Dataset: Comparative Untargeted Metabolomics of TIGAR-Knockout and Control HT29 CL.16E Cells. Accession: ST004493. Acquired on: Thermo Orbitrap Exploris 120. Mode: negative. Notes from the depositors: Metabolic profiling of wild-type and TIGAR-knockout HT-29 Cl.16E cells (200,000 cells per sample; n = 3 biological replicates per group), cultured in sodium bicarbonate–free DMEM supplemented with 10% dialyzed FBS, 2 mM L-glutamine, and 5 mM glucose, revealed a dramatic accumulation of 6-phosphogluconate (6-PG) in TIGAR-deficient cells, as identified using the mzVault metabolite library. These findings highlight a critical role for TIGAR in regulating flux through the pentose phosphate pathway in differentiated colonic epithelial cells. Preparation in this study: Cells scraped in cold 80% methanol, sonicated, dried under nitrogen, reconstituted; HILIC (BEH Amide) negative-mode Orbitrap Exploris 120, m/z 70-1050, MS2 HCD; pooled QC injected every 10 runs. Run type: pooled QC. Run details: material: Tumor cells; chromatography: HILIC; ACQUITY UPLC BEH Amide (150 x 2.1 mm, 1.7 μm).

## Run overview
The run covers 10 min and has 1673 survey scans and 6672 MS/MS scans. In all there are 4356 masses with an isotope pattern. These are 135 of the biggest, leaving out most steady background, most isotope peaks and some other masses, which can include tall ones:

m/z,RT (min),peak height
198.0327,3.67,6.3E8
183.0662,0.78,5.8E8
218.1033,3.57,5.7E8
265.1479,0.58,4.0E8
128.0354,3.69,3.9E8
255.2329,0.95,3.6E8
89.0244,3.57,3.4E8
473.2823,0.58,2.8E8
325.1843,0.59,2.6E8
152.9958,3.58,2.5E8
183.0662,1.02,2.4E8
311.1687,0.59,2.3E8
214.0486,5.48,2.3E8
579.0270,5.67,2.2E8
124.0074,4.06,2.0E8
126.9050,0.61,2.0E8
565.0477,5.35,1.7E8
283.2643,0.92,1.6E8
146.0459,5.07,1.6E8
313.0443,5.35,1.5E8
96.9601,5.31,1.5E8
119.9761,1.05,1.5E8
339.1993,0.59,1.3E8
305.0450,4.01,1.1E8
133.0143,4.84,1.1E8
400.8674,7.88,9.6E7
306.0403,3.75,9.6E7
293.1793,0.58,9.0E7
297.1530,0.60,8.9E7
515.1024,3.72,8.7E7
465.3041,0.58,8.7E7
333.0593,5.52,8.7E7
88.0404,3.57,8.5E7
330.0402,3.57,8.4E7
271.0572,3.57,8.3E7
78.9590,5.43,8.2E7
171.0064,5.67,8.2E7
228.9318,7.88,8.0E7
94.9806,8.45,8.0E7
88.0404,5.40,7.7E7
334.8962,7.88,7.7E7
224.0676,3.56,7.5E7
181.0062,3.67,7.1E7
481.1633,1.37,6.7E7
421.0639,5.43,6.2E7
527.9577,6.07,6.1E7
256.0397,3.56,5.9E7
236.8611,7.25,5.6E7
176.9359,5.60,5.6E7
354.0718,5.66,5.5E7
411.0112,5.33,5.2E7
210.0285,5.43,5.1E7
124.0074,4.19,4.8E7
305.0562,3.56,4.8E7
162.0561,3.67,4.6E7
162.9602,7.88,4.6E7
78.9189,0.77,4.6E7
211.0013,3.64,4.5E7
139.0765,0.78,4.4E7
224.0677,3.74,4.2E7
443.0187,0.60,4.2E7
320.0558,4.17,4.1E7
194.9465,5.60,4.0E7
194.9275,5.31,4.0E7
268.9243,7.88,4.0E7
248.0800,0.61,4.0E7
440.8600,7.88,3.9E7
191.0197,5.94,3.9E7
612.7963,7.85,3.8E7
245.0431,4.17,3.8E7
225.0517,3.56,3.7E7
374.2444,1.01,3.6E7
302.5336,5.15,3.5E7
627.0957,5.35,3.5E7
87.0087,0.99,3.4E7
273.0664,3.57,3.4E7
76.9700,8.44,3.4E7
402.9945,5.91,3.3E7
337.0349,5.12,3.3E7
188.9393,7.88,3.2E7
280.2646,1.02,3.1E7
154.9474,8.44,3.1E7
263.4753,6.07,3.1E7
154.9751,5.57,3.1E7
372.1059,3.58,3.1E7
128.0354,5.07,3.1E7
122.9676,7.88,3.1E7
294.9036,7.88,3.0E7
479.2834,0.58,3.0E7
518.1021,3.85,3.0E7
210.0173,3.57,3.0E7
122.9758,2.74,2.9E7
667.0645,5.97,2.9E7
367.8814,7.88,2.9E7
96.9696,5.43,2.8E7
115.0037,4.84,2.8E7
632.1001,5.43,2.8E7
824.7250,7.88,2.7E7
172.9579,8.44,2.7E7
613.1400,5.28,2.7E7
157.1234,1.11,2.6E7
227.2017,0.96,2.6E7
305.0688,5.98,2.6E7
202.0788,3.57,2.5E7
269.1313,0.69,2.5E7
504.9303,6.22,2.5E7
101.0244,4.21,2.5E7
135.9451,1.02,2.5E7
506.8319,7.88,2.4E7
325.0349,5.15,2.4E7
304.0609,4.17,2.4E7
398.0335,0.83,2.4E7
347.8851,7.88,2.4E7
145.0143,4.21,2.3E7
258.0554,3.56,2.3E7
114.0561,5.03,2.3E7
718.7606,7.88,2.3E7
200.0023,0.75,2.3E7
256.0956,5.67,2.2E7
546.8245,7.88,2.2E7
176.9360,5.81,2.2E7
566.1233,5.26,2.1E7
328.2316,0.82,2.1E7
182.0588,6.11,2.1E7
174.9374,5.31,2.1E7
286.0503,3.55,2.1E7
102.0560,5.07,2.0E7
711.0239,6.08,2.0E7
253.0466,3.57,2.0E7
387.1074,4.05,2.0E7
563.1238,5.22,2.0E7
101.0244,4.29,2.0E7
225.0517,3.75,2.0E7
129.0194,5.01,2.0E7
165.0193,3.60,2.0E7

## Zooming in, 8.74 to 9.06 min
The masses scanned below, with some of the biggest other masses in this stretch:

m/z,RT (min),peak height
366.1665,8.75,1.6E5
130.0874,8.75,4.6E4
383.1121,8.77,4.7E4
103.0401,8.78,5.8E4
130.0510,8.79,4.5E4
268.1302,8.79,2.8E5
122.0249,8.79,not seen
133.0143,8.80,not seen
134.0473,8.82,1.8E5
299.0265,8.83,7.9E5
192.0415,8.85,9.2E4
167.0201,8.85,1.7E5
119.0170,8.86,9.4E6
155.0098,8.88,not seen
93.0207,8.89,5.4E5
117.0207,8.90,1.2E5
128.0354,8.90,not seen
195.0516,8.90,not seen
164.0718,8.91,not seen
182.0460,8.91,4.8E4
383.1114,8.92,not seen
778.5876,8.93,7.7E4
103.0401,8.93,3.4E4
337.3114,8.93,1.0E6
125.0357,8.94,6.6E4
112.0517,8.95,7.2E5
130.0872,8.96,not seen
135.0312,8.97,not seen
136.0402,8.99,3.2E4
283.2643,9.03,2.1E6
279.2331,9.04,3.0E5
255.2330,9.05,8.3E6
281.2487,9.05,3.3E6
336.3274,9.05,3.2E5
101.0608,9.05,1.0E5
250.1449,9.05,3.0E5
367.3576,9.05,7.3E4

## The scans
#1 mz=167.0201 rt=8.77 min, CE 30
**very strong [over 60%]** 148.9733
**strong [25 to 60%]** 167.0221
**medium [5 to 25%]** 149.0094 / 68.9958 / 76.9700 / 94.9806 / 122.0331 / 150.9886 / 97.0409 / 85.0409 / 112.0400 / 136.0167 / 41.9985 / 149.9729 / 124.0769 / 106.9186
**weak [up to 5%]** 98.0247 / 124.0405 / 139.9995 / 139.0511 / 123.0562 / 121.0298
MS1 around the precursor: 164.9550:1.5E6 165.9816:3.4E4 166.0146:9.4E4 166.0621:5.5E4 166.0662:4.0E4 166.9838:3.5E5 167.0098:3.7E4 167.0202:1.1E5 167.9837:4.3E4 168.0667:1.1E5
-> Small ions: 112.0400 C5H6NO2-. The spectrum may be mixed.

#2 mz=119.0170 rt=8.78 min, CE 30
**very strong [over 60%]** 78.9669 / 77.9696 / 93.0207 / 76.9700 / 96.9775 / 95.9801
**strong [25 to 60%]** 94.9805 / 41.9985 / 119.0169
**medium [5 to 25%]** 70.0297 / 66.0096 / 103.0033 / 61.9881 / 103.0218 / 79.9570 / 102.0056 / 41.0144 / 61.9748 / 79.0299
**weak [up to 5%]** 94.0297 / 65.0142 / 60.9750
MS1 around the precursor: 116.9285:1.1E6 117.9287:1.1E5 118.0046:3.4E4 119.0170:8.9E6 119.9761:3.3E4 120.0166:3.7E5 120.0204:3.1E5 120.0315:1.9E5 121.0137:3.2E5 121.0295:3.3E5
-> Neutral losses: C3H6 to 76.9700.

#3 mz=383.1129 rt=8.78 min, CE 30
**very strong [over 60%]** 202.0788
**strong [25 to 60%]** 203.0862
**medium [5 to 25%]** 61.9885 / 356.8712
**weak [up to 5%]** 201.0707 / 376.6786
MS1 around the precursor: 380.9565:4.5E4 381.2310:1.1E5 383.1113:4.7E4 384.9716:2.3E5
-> Ranked ion formulas (unconfirmed): C21H19O7-, score 0.41.

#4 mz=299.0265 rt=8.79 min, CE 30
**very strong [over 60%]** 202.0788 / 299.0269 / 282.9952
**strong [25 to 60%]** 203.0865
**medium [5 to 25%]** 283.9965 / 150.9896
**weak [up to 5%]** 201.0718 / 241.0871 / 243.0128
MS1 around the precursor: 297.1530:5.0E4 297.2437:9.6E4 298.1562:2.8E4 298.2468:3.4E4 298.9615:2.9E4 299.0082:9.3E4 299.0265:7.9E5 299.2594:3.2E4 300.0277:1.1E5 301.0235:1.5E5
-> Ranked ion formulas (unconfirmed): C12H10Cl2FN4-, score 0.40.

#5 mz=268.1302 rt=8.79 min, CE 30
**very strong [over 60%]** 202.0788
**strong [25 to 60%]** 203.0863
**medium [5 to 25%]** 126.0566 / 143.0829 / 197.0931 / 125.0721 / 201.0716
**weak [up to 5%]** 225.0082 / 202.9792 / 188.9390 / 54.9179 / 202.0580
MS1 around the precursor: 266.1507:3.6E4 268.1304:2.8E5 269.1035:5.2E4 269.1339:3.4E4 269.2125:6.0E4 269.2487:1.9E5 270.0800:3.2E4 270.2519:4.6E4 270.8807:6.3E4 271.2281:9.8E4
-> Small ions: 143.0829 C6H11N2O2-, 125.0721 C6H9N2O-.

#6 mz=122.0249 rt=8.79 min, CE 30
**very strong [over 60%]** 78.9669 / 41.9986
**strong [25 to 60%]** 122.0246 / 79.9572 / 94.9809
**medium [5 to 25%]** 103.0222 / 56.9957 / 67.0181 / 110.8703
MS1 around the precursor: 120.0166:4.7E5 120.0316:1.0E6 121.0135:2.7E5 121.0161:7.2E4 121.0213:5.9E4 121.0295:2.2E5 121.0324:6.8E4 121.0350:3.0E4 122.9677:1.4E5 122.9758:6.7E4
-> C6H4NO2-; most likely C6H5NO2 as [M-H]-. No structure assigned.

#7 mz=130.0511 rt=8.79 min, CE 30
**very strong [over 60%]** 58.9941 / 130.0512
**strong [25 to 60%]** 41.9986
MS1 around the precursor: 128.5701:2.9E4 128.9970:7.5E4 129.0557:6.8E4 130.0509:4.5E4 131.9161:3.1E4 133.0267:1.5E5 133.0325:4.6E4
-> The ion is C5H8NO3-. A better scan would help confirm this.

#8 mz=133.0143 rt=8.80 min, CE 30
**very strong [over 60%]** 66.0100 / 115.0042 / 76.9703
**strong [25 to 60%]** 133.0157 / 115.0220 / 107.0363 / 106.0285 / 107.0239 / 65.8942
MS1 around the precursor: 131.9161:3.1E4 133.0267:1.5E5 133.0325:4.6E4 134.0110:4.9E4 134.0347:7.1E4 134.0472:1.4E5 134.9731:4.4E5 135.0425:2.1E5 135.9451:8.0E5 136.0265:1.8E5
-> The ion is C4H5O5-.

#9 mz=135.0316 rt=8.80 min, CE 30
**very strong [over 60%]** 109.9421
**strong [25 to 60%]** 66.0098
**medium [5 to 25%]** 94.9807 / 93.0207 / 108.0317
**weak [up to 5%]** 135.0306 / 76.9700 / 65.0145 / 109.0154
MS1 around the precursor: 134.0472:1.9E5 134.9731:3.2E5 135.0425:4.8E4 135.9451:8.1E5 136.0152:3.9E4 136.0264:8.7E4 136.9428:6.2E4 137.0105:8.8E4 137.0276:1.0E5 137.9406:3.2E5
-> Ion formula probably C5H3N4O-. Much of the strong signal is not assigned to this ion.

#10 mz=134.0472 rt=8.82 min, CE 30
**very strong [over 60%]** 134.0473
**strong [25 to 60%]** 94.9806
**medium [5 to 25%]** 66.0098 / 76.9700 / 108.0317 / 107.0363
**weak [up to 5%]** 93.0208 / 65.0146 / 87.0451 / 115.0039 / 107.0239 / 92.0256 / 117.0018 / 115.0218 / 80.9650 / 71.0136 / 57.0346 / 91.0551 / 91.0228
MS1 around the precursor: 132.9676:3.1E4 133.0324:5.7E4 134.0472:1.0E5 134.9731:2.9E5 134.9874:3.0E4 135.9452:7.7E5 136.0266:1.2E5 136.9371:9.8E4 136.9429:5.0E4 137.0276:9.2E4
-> The ion is C5H4N5-.

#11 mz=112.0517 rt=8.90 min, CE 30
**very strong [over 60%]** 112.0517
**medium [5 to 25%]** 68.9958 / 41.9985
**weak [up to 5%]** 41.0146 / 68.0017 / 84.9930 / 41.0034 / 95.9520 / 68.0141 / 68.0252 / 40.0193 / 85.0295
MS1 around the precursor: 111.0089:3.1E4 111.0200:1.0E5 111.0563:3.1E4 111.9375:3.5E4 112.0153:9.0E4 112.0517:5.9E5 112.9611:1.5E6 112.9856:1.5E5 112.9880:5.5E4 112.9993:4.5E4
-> C4H6N3O-; most likely C4H7N3O as [M-H]-. No structure assigned.

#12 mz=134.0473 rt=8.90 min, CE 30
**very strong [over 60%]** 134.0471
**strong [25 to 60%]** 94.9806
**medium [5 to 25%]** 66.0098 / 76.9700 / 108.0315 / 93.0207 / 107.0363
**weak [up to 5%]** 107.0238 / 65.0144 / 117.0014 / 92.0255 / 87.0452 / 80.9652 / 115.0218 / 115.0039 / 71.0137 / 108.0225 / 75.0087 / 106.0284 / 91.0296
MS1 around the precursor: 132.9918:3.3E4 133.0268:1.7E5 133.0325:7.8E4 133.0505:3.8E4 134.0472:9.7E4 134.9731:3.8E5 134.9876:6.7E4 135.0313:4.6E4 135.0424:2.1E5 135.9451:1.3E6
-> The ion is C5H4N5-.

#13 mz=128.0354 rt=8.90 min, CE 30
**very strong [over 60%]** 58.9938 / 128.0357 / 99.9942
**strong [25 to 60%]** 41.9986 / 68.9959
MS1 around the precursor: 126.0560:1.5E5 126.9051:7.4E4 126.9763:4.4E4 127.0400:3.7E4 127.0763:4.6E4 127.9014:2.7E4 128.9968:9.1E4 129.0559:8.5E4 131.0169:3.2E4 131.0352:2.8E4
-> Ion formula probably C5H6NO3-. Much of the strong signal is not assigned to this ion.

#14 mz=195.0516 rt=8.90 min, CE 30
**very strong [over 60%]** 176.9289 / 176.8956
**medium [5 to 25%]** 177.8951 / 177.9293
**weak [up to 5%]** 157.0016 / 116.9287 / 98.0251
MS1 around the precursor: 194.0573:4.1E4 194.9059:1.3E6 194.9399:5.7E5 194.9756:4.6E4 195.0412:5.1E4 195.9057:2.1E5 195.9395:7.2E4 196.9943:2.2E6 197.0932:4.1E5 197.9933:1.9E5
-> Ion formula probably C6H11O7-. Much of the strong signal is not assigned to this ion.

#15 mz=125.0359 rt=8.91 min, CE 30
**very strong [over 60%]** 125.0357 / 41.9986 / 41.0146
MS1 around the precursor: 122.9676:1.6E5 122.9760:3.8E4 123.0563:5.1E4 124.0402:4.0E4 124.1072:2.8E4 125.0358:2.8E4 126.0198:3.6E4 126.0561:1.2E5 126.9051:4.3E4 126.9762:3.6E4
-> The ion is C5H5N2O2-. (p = 0.98).
Annotated peaks: m/z 125.0357 precursor; m/z 41.9986 CNO-

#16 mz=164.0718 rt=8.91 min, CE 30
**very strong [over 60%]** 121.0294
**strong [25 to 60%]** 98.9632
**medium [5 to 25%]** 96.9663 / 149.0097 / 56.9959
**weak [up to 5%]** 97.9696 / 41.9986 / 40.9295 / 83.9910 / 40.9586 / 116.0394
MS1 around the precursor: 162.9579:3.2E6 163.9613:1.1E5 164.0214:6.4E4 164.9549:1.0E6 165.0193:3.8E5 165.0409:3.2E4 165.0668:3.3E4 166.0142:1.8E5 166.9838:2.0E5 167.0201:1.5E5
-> C9H10NO2-; most likely C9H11NO2 as [M-H]-. No structure assigned. (p = 0.87).
Annotated peaks: m/z 121.0294 C7H5O2-; m/z 41.9986 CNO-

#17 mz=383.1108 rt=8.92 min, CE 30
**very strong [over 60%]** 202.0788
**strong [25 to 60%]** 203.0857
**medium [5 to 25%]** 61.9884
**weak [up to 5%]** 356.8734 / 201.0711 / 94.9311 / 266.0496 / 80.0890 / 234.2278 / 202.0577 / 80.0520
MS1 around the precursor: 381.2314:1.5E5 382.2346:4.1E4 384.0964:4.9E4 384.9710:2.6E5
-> Ranked ion formulas (unconfirmed): C17H23N2O4S2-, score 0.11.

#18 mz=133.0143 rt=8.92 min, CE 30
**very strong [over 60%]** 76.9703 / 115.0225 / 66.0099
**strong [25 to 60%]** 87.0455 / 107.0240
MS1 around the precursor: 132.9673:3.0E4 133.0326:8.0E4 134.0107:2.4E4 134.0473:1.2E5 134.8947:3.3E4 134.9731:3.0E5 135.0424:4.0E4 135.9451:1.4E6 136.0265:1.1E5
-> The ion is C4H5O5-. A better scan would help confirm this.

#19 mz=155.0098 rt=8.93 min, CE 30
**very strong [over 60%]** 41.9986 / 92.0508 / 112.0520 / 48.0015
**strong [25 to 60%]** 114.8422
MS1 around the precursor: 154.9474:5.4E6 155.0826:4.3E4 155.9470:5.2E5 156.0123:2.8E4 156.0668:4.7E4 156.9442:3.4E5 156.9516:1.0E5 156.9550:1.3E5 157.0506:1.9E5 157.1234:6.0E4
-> C5H3N2O4-; most likely C5H4N2O4 as [M-H]-. No structure assigned.

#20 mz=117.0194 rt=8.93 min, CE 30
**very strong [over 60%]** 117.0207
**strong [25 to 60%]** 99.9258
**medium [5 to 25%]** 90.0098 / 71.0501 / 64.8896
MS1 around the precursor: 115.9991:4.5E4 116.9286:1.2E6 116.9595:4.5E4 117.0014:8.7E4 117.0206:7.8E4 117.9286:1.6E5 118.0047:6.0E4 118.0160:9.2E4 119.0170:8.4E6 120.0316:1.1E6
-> The ion is C4H5O4-. The spectrum may be mixed.

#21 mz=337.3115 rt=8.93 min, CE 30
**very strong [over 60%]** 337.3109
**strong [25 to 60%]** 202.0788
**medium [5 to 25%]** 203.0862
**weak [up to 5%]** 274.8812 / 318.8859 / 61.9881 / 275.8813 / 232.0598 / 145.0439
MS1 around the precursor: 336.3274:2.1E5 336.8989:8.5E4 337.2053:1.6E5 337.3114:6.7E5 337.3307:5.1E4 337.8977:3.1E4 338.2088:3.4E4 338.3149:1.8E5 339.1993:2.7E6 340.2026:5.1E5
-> The ion is C22H41O2-.

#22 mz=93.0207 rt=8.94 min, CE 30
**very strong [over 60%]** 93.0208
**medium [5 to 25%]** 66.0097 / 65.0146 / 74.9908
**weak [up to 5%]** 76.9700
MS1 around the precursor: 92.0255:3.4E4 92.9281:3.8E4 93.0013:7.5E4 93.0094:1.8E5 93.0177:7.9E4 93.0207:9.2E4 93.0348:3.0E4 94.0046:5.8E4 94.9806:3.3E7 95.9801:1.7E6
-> C3HN4-; most likely C3H2N4 as [M-H]-. No structure assigned. The spectrum may be mixed.

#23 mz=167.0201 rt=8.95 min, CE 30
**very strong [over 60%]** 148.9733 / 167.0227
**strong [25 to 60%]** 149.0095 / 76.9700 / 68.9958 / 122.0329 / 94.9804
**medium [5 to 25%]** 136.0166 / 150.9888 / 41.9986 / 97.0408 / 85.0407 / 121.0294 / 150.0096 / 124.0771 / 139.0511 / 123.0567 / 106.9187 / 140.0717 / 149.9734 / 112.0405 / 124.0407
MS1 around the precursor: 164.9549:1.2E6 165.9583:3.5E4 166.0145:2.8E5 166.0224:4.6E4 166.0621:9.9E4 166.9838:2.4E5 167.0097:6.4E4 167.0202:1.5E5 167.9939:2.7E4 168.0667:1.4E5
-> Neutral losses: H2O to 149.0095. Small ions: 112.0405 C5H6NO2-. The spectrum may be mixed.

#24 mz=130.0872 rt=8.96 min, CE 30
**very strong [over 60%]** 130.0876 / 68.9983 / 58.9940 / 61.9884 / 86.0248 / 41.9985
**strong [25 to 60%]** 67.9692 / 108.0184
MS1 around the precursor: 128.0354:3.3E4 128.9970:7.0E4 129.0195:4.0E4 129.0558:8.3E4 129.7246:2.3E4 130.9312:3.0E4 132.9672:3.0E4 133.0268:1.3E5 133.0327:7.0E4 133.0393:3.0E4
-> Ion formula probably C6H12NO2-.

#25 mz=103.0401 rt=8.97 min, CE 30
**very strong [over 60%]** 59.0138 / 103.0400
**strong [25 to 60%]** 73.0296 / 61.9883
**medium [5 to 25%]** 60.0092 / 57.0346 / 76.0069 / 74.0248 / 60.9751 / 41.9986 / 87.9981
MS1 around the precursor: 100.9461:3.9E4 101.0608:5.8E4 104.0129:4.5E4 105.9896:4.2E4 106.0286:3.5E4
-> The ion is C4H7O3-. (p = 1.00).
Annotated peaks: m/z 103.0400 precursor; m/z 73.0296 C3H5O2-; m/z 59.0138 C2H3O2-; m/z 57.0346 C3H5O-

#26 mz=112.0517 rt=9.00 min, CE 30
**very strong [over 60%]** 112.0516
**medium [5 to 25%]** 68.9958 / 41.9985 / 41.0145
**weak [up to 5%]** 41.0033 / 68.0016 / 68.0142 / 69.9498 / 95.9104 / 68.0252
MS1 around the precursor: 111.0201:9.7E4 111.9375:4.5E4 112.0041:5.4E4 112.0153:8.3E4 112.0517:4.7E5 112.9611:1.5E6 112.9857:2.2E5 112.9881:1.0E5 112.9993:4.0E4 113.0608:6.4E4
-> C4H6N3O-; most likely C4H7N3O as [M-H]-. No structure assigned. (p = 0.99).
Possible structures for C4H7N3O [M-H]- (probability): 11% Creatinine, CN1CC(=O)NC1=N; 89% other
Annotated peaks: m/z 112.0516 precursor; m/z 68.0142 C3H2NO-; m/z 68.0016 C2N2O-•; m/z 41.9985 CNO-; m/z 41.0033 C2HO-

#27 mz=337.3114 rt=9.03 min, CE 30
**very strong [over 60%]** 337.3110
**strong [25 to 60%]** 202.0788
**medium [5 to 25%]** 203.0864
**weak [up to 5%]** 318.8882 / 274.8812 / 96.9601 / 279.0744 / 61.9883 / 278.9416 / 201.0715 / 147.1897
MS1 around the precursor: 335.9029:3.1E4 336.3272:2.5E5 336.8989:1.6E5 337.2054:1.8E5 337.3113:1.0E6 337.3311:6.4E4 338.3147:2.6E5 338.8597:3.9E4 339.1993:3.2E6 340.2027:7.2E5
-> The ion is C22H41O2-.

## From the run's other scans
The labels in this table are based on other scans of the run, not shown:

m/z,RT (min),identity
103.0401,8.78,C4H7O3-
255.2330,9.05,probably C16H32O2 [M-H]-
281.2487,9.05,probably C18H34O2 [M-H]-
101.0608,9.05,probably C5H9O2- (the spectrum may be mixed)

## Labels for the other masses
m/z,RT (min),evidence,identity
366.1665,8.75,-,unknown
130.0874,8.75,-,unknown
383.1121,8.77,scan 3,unknown
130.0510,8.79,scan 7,probably C5H8NO3-
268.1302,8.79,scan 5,unknown
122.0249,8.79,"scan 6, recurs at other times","probably C6H5NO2 [M-H]- (not in the survey scan, so doubtful) (perhaps background, or a peak's tail)"
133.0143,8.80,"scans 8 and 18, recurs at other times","probably C4H5O5- (not in the survey scan, so doubtful) (perhaps background, or a peak's tail)"
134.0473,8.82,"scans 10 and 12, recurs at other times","probably C5H4N5- (perhaps background, or a peak's tail)"
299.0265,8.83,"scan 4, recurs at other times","unknown (perhaps background, or a peak's tail)"
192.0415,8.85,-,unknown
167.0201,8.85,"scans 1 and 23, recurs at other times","unknown (perhaps background, or a peak's tail)"
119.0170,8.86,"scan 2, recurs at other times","unknown (perhaps background, or a peak's tail)"
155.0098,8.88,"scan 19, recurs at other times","probably C5H4N2O4 [M-H]- (not in the survey scan, so doubtful) (perhaps background, or a peak's tail)"
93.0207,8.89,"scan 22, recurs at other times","probably C3H2N4 [M-H]- (the spectrum may be mixed) (perhaps background, or a peak's tail)"
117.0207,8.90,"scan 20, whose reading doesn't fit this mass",unknown
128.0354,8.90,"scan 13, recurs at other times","tentatively C5H6NO3- (the spectrum may be mixed) (not in the survey scan, so doubtful) (perhaps background, or a peak's tail)"
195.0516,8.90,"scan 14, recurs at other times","tentatively C6H11O7- (the spectrum may be mixed) (not in the survey scan, so doubtful) (perhaps background, or a peak's tail)"
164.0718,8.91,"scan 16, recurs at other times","probably C9H11NO2 [M-H]- (not in the survey scan, so doubtful) (perhaps background, or a peak's tail)"
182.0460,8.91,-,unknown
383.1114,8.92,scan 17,unknown
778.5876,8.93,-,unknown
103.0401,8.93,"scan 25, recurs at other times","C4H7O3- (perhaps background, or a peak's tail)"
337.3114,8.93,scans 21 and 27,probably C22H41O2-
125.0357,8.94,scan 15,C5H5N2O2-
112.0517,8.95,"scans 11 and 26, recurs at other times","probably C4H7N3O [M-H]- (perhaps background, or a peak's tail)"
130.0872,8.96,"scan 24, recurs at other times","tentatively C6H12NO2- (not in the survey scan, so doubtful) (perhaps background, or a peak's tail)"
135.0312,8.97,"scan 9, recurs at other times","tentatively C5H3N4O- (the spectrum may be mixed) (not in the survey scan, so doubtful) (perhaps background, or a peak's tail)"
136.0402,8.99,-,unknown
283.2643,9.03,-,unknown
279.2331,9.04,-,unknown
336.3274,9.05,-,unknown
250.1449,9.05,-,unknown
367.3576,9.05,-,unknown